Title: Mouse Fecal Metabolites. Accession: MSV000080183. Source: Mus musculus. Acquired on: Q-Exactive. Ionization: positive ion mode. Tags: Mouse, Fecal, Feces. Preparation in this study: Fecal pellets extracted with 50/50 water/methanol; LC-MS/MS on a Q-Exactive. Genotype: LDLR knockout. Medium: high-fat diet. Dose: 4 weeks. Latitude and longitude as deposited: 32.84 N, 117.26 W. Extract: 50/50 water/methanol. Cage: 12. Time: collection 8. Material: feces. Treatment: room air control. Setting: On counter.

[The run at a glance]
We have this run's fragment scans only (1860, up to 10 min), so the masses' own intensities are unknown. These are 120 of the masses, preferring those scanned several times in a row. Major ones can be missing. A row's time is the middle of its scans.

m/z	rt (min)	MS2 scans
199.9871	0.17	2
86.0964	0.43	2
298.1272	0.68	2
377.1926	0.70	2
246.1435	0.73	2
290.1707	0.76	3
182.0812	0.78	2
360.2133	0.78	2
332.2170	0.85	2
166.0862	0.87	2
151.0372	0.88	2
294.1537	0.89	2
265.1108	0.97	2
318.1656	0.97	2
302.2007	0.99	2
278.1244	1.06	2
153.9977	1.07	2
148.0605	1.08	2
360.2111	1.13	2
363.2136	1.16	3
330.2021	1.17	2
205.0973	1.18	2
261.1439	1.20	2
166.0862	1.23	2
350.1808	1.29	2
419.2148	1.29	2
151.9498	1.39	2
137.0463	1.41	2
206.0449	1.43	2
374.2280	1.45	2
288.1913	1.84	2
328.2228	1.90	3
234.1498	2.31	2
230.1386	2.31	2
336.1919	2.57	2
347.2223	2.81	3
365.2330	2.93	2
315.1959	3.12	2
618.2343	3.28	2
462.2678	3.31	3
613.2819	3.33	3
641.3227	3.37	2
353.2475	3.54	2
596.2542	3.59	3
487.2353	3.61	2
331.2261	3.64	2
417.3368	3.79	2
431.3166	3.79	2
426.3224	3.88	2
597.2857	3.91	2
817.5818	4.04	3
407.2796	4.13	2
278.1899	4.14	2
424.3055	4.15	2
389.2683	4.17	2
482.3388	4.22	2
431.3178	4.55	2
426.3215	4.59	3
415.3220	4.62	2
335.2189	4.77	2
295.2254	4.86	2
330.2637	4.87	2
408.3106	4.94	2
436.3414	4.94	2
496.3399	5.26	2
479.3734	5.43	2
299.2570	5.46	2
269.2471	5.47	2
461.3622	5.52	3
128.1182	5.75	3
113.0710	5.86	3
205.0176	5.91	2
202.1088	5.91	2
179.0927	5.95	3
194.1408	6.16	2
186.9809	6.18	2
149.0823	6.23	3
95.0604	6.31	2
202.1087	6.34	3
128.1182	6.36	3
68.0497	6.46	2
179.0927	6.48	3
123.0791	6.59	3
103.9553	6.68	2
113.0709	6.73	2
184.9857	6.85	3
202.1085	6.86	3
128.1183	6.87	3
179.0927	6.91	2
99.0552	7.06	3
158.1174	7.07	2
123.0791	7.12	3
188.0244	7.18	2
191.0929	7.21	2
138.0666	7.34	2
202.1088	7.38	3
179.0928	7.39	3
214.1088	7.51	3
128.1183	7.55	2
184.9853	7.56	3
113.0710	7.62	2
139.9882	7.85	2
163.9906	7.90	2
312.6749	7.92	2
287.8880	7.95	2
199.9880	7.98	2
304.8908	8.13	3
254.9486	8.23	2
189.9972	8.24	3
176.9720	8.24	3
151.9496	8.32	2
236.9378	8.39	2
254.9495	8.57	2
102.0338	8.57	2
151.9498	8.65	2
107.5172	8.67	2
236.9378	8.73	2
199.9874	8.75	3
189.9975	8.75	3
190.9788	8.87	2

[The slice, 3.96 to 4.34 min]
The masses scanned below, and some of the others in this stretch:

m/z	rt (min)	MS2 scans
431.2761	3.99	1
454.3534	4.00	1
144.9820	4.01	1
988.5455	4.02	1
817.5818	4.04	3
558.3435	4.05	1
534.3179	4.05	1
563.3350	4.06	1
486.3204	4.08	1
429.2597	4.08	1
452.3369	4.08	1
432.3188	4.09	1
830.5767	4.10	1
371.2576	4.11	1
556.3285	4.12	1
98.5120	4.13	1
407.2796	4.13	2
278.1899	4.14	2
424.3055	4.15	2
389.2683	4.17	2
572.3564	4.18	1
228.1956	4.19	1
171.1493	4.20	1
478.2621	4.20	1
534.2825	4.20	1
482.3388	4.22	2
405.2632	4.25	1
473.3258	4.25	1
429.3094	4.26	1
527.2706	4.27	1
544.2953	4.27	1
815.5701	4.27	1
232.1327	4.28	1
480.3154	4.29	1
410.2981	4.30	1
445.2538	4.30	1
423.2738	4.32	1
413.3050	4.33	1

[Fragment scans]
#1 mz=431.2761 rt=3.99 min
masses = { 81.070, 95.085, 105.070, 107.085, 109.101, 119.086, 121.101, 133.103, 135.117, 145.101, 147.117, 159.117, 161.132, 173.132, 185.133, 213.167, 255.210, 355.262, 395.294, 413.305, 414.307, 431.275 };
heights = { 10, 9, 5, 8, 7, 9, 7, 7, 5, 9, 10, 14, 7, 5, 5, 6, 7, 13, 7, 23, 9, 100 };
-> Likely formula C24H40O5 ([M+Na]+, ion C24H40NaO5+). Class: Steroids and steroid derivatives.
Structure candidates for C24H40O5 [M+Na]+, most likely first: cholic acid, CC(CCC(=O)O)C1CCC2C3C(O)CC4CC(O)CCC4(C)C3CC(O)C12C, p=22%; CC(C(=O)OCCO)C1CCC2C3C(O)CC4CC(O)CCC4(C)C3CCC12C, p=5%; 3alpha,11beta,12beta-Trihydroxy-5beta-cholan-24-oic Acid, CC(CCC(=O)O)C1CCC2C3CCC4CC(O)CCC4(C)C3C(O)C(O)C12C, p=4%; 6a,12a-Dihydroxylithocholic acid, CC(CCC(=O)O)C1CCC2C3CC(O)C4CC(O)CCC4(C)C3CC(O)C12C, p=4%; 1,3,12-Trihydroxycholan-24-oic acid, CC(CCC(=O)O)C1CCC2C3CCC4CC(O)CC(O)C4(C)C3CC(O)C12C, p=3%; other, p=62%

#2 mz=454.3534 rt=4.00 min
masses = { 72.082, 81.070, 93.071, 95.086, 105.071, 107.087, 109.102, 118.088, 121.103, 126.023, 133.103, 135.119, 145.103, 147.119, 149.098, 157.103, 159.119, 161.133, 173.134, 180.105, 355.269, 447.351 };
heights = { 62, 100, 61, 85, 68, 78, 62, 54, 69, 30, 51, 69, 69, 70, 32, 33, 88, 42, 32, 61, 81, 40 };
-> Tentative composition C26H48NO5+. A better scan would help confirm this.

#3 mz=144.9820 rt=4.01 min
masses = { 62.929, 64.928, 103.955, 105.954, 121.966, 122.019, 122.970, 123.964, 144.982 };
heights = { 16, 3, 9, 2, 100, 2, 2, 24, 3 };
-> Likely inorganic or metal-containing ion.

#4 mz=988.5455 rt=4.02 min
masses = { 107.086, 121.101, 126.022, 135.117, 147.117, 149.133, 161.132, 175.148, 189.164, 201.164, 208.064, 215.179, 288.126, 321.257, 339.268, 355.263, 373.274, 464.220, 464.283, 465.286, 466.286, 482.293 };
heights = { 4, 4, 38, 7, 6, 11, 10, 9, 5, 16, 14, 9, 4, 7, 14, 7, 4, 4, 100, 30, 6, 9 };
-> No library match. No formula scored well. Low-mass fragments fit 161.132 C12H17+, 149.133 C11H17+, 147.117 C11H15+, 135.117 C10H15+.

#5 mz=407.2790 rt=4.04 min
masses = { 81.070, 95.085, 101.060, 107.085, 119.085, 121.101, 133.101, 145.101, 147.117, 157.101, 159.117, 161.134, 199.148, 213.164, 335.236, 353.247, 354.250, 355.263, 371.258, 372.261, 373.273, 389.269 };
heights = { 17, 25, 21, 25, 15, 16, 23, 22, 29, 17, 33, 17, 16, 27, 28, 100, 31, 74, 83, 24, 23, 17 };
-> Formula C24H38O5, ion [M+H]+. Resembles 3-alpha-7-beta-12-keto (CC(CCC(=O)O)C1CCC2C3C(O)CC4CC(O)CCC4(C)C3CC(=O)C12C) but not peak for peak; possibly an isomer.

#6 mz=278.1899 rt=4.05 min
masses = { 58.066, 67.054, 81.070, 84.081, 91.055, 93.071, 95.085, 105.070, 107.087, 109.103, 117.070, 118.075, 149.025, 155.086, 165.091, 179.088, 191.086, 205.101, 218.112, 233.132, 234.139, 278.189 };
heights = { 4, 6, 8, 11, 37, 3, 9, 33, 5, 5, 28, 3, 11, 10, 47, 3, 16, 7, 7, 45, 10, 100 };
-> The ion is C20H24N+.

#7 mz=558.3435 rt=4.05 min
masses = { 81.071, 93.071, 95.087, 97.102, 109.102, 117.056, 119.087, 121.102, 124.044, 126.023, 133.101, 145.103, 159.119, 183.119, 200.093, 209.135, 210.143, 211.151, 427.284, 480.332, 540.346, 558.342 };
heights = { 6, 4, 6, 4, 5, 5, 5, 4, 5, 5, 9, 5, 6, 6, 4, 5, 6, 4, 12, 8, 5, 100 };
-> Likely formula C29H51NO7S ([M+H]+, ion C29H52NO7S+). Class: Steroids and steroid derivatives. A better scan would help confirm this.

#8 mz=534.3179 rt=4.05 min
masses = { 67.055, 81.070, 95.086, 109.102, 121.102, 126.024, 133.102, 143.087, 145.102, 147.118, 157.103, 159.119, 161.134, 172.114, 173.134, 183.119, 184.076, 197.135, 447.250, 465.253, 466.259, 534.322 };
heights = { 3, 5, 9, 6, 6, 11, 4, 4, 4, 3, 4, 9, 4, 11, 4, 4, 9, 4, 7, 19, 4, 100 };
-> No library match. No formula scored well. Low-mass fragments fit 145.102 C11H13+, 121.102 C9H13+, 109.102 C8H13+, 95.086 C7H11+, 81.070 C6H9+.

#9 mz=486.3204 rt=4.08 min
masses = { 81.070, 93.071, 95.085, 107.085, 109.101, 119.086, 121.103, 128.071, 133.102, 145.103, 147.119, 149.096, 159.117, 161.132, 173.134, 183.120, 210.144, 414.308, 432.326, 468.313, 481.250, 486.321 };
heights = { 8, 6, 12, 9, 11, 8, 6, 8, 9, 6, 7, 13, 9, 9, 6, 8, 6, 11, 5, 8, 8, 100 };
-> Tentative composition C29H44NO5+.

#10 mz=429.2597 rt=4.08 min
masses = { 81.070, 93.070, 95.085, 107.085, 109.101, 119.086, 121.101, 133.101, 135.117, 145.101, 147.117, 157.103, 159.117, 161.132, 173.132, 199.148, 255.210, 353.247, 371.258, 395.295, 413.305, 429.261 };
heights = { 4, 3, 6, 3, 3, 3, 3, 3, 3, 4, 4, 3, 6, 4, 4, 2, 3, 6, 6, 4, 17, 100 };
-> Elutes with scan 5, and the two masses fit one molecule, C24H38O5, as [M+H]+ there and [M+Na]+ here. So this ion is probably C24H38NaO5+.
Structure candidates for C24H38O5 [M+Na]+, most likely first: 3alpha,6beta,7beta-Trihydroxy-5beta-chol-22-en-24-oic Acid, CC(C=CC(=O)O)C1CCC2C3C(O)C(O)C4CC(O)CCC4(C)C3CCC12C, p=9%; 7-Ketodeoxycholic acid, CC(CCC(=O)O)C1CCC2C3C(=O)CC4CC(O)CCC4(C)C3CC(O)C12C, p=9%; other, p=82%

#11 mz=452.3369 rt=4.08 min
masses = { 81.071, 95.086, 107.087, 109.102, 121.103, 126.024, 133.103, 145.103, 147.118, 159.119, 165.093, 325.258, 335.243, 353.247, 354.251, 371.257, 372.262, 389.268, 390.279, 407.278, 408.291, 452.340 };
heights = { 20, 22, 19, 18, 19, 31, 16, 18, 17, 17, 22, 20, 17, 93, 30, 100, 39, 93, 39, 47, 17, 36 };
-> The ion is C26H46NO5+. A better scan would help confirm this.

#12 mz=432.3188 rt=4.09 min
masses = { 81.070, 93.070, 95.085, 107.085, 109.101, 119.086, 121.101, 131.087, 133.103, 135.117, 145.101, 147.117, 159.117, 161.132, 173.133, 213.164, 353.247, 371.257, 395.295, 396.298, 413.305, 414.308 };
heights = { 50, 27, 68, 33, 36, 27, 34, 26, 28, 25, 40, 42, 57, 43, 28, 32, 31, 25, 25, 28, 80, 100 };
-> Tentative composition C27H43O4+. The selected precursor is its M+1 isotope peak.

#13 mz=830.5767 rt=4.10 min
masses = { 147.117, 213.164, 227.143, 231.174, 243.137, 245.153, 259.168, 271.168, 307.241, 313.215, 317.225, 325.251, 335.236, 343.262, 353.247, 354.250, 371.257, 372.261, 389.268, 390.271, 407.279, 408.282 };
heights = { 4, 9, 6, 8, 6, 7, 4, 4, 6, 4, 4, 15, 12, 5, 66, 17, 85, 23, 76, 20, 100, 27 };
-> Elutes with scan 5, and together they fit one molecule, C24H38O5, as [M+H]+ there and [2M+NH4]+ here. From this scan alone: [2M+NH4]+ of C24H38O5; probably 3-Dehydrocholic acid, CC(CCC(=O)O)C1CCC2C3C(O)CC4CC(=O)CCC4(C)C3CC(O)C12C or a near isomer. Class: Steroids and steroid derivatives. Another ion of the same compound would help confirm this.

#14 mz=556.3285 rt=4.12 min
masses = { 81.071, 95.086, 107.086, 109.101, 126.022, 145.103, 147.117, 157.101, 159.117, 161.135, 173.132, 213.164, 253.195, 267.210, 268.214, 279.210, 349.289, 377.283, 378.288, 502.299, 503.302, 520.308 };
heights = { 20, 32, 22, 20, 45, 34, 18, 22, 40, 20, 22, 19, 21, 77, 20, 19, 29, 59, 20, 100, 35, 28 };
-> Likely formula C29H49NO7S ([M+H]+, ion C29H50NO7S+). Class: Steroids and steroid derivatives.

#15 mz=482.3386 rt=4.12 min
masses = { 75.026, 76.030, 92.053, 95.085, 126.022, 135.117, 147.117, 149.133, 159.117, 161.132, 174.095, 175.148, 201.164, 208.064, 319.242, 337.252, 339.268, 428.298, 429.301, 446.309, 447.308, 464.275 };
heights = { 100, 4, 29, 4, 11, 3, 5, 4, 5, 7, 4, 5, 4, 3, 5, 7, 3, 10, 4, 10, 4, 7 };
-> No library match. No formula scored well. Low-mass fragments fit 161.132 C12H17+, 159.117 C12H15+, 147.117 C11H15+.

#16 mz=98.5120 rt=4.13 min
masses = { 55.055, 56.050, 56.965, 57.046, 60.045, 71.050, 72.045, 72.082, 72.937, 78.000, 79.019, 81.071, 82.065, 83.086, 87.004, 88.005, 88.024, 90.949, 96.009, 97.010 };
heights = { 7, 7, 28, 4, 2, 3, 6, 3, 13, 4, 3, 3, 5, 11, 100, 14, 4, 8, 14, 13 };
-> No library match. No formula scored well.

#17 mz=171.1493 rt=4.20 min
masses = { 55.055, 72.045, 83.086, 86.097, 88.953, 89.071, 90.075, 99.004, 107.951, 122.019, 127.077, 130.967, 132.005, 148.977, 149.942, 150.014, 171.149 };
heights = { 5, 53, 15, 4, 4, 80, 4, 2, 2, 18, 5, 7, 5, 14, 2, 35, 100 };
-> [M+H]+ of C9H18N2O; best candidate, uncertain: 3-Cyclohexyl-1,1-dimethylurea, CN(C)C(=O)NC1CCCCC1. Class: Organic carbonic acids and derivatives.
Structure candidates for C9H18N2O [M+H]+, most likely first: 3-Cyclohexyl-1,1-dimethylurea, CN(C)C(=O)NC1CCCCC1, p=63%; other, p=37%

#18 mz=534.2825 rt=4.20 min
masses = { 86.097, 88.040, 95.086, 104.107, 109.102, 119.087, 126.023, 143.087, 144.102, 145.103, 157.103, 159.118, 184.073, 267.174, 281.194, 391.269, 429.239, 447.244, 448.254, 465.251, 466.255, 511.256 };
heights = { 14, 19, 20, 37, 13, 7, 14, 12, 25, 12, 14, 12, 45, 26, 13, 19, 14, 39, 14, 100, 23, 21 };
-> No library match. No formula scored well. Low-mass fragments fit 109.102 C8H13+, 104.107 C5H14NO+, 95.086 C7H11+, 88.040 C3H6NO2+, 86.097 C5H12N+. Commonly read as 104.107 (choline), though other structures fit.

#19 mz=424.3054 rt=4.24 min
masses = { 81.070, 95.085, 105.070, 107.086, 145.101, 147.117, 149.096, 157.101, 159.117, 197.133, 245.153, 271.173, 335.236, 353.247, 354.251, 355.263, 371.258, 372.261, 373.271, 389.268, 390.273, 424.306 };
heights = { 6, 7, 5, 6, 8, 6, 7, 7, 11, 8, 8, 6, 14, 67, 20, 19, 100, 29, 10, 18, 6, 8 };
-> Elutes with scan 13, and the two masses fit one molecule, C24H38O5, as [2M+NH4]+ there and [M+NH4]+ here. [M+NH4]+ of C24H38O5; probably 3-Dehydrocholic acid, CC(CCC(=O)O)C1CCC2C3C(O)CC4CC(=O)CCC4(C)C3CC(O)C12C or a near isomer. Class: Steroids and steroid derivatives.
Structure candidates for C24H38O5 [M+NH4]+, most likely first: 3-Dehydrocholic acid, CC(CCC(=O)O)C1CCC2C3C(O)CC4CC(=O)CCC4(C)C3CC(O)C12C, p=38%; other, p=62%

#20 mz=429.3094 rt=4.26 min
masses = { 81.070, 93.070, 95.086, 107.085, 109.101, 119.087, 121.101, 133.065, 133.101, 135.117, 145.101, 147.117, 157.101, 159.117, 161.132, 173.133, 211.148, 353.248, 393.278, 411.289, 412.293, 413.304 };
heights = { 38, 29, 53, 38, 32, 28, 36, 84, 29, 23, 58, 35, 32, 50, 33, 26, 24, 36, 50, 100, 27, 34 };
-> Tentative composition C21H41N4O5+. This spectrum alone may not be enough to confirm it.

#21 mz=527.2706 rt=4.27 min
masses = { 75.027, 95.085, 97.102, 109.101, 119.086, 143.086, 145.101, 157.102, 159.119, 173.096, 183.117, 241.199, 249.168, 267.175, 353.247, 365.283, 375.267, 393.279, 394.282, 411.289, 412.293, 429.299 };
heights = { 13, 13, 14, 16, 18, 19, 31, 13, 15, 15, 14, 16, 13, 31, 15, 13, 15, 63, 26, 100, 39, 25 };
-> Likely formula C27H42O8S ([M+H]+, ion C27H43O8S+). Class: Steroids and steroid derivatives.

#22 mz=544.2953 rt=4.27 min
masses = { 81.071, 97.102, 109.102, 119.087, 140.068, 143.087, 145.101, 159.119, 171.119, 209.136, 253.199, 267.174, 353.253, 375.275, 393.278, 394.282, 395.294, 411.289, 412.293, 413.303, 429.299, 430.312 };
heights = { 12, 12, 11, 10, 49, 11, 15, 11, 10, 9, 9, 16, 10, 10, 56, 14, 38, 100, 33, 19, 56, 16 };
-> Comes out with scan 21, and the two masses fit one molecule, C27H42O8S, as [M+H]+ there and [M+NH4]+ here. So this ion is probably C27H46NO8S+.

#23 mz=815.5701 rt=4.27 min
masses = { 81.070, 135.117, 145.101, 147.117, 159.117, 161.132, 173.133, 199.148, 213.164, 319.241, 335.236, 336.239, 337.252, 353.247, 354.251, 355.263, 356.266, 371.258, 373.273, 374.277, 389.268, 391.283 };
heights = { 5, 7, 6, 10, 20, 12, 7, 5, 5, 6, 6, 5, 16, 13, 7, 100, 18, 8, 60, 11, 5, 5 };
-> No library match. No formula scored well. Low-mass fragments fit 173.133 C13H17+, 161.132 C12H17+, 159.117 C12H15+, 147.117 C11H15+, 135.117 C10H15+.

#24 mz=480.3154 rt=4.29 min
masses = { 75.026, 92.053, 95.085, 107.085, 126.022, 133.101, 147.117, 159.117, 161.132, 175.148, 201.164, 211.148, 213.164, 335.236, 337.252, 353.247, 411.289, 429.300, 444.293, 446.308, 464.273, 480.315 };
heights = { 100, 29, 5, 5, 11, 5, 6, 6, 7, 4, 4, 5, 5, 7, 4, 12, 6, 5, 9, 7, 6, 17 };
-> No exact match. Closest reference: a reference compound, CSCCNC1CCC2(C)C(C1)CC(O)C1C2CC(O)C2(C)C(C(C)CCC(=O)O)CCC12 ([M+H]+ 482.3299), shifted by -2.0157 (-H2). (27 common, 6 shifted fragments) Likely C27H45NO4S, observed as [M+H]+. Suggests two fewer hydrogens (one more ring or double bond). The formula is firmer than the structure.

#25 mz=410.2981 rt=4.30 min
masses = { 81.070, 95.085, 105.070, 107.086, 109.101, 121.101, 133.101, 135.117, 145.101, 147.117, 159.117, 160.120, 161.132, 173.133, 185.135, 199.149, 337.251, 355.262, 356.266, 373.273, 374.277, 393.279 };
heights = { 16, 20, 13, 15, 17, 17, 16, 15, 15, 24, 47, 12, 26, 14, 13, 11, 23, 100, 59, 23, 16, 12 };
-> [M+H]+ of C24H40O5; probably Muricholic acid, CC(CCC(=O)O)C1CCC2C3C(O)C(O)C4CC(O)CCC4(C)C3CCC12C or a near isomer. Class: Steroids and steroid derivatives. The selected precursor is its M+1 isotope peak.

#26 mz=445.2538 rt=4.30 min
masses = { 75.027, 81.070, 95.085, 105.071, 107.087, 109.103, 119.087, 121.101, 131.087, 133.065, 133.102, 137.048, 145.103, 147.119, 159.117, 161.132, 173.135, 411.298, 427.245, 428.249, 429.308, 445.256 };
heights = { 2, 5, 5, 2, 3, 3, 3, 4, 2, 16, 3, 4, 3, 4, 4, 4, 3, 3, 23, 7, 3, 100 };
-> Likely formula C24H38O6 ([M+Na]+, ion C24H38NaO6+). Another ion of the same compound would help confirm this.

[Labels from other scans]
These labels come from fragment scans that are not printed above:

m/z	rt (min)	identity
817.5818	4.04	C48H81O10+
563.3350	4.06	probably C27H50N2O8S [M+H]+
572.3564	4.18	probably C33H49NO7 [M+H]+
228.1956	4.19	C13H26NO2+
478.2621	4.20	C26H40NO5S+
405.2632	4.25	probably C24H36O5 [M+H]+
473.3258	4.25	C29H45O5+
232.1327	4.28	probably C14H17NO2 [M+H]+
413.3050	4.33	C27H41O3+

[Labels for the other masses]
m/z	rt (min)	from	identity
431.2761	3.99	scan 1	probably C24H40O5 [M+Na]+
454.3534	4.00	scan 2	tentatively C26H48NO5+
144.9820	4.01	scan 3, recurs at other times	probably an inorganic or metal-containing ion (perhaps background, or a peak's tail)
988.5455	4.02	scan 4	no label
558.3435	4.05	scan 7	probably C29H51NO7S [M+H]+
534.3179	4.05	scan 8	no label
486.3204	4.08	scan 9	tentatively C29H44NO5+
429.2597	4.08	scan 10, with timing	probably [M+Na]+ of the molecule that gives 424.3055 (likely 3-Dehydrocholic acid or an isomer)
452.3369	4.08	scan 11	probably C26H46NO5+
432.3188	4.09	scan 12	perhaps an isotope peak of C27H43O4+
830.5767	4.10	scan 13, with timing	probably [2M+NH4]+ of the molecule that gives 424.3055 (likely 3-Dehydrocholic acid or an isomer)
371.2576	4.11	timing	probably [M+H-2H2O]+ of the molecule that gives 424.3055 (likely 3-Dehydrocholic acid or an isomer)
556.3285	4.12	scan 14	probably C29H49NO7S [M+H]+
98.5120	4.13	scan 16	no label
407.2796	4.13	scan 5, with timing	tentatively 3-alpha-7-beta-12-keto or an isomer, C24H38O5 [M+H]+, though it may just be [M+H]+ of the molecule that gives 424.3055 (likely 3-Dehydrocholic acid or an isomer)
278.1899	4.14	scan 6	C20H24N+
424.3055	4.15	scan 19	likely 3-Dehydrocholic acid or an isomer, C24H38O5 [M+NH4]+
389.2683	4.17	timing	probably [M+H-H2O]+ of the molecule that gives 424.3055 (likely 3-Dehydrocholic acid or an isomer)
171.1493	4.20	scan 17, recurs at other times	tentatively 3-Cyclohexyl-1,1-dimethylurea, C9H18N2O [M+H]+ (perhaps background, or a peak's tail)
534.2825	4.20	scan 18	no label
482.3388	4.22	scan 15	no label
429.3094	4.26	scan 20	tentatively C21H41N4O5+
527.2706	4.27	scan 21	probably C27H42O8S [M+H]+
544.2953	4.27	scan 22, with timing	probably [M+NH4]+ of the molecule that gives 527.2706 (C27H42O8S)
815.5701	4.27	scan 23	no label
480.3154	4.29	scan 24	probably C27H45NO4S [M+H]+
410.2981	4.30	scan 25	perhaps an isotope peak of C24H41O5+
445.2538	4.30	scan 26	probably C24H38O6 [M+Na]+
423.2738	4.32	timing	probably [M+H]+ of the molecule that gives 445.2538 (C24H38O6)

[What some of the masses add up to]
- At 4.15 min, 5 masses probably come from one molecule, likely 3-Dehydrocholic acid or an isomer (C24H38O5): 424.3055 [M+NH4]+, 429.2597 [M+Na]+, 389.2683 [M+H-H2O]+, 371.2576 [M+H-2H2O]+ and 830.5767 [2M+NH4]+.
- At 4.27 min, 2 masses probably come from one molecule, C27H42O8S: 527.2706 [M+H]+ and 544.2953 [M+NH4]+.
- At 4.30 min, 2 masses probably come from one molecule, C24H38O6: 445.2538 [M+Na]+ and 423.2738 [M+H]+.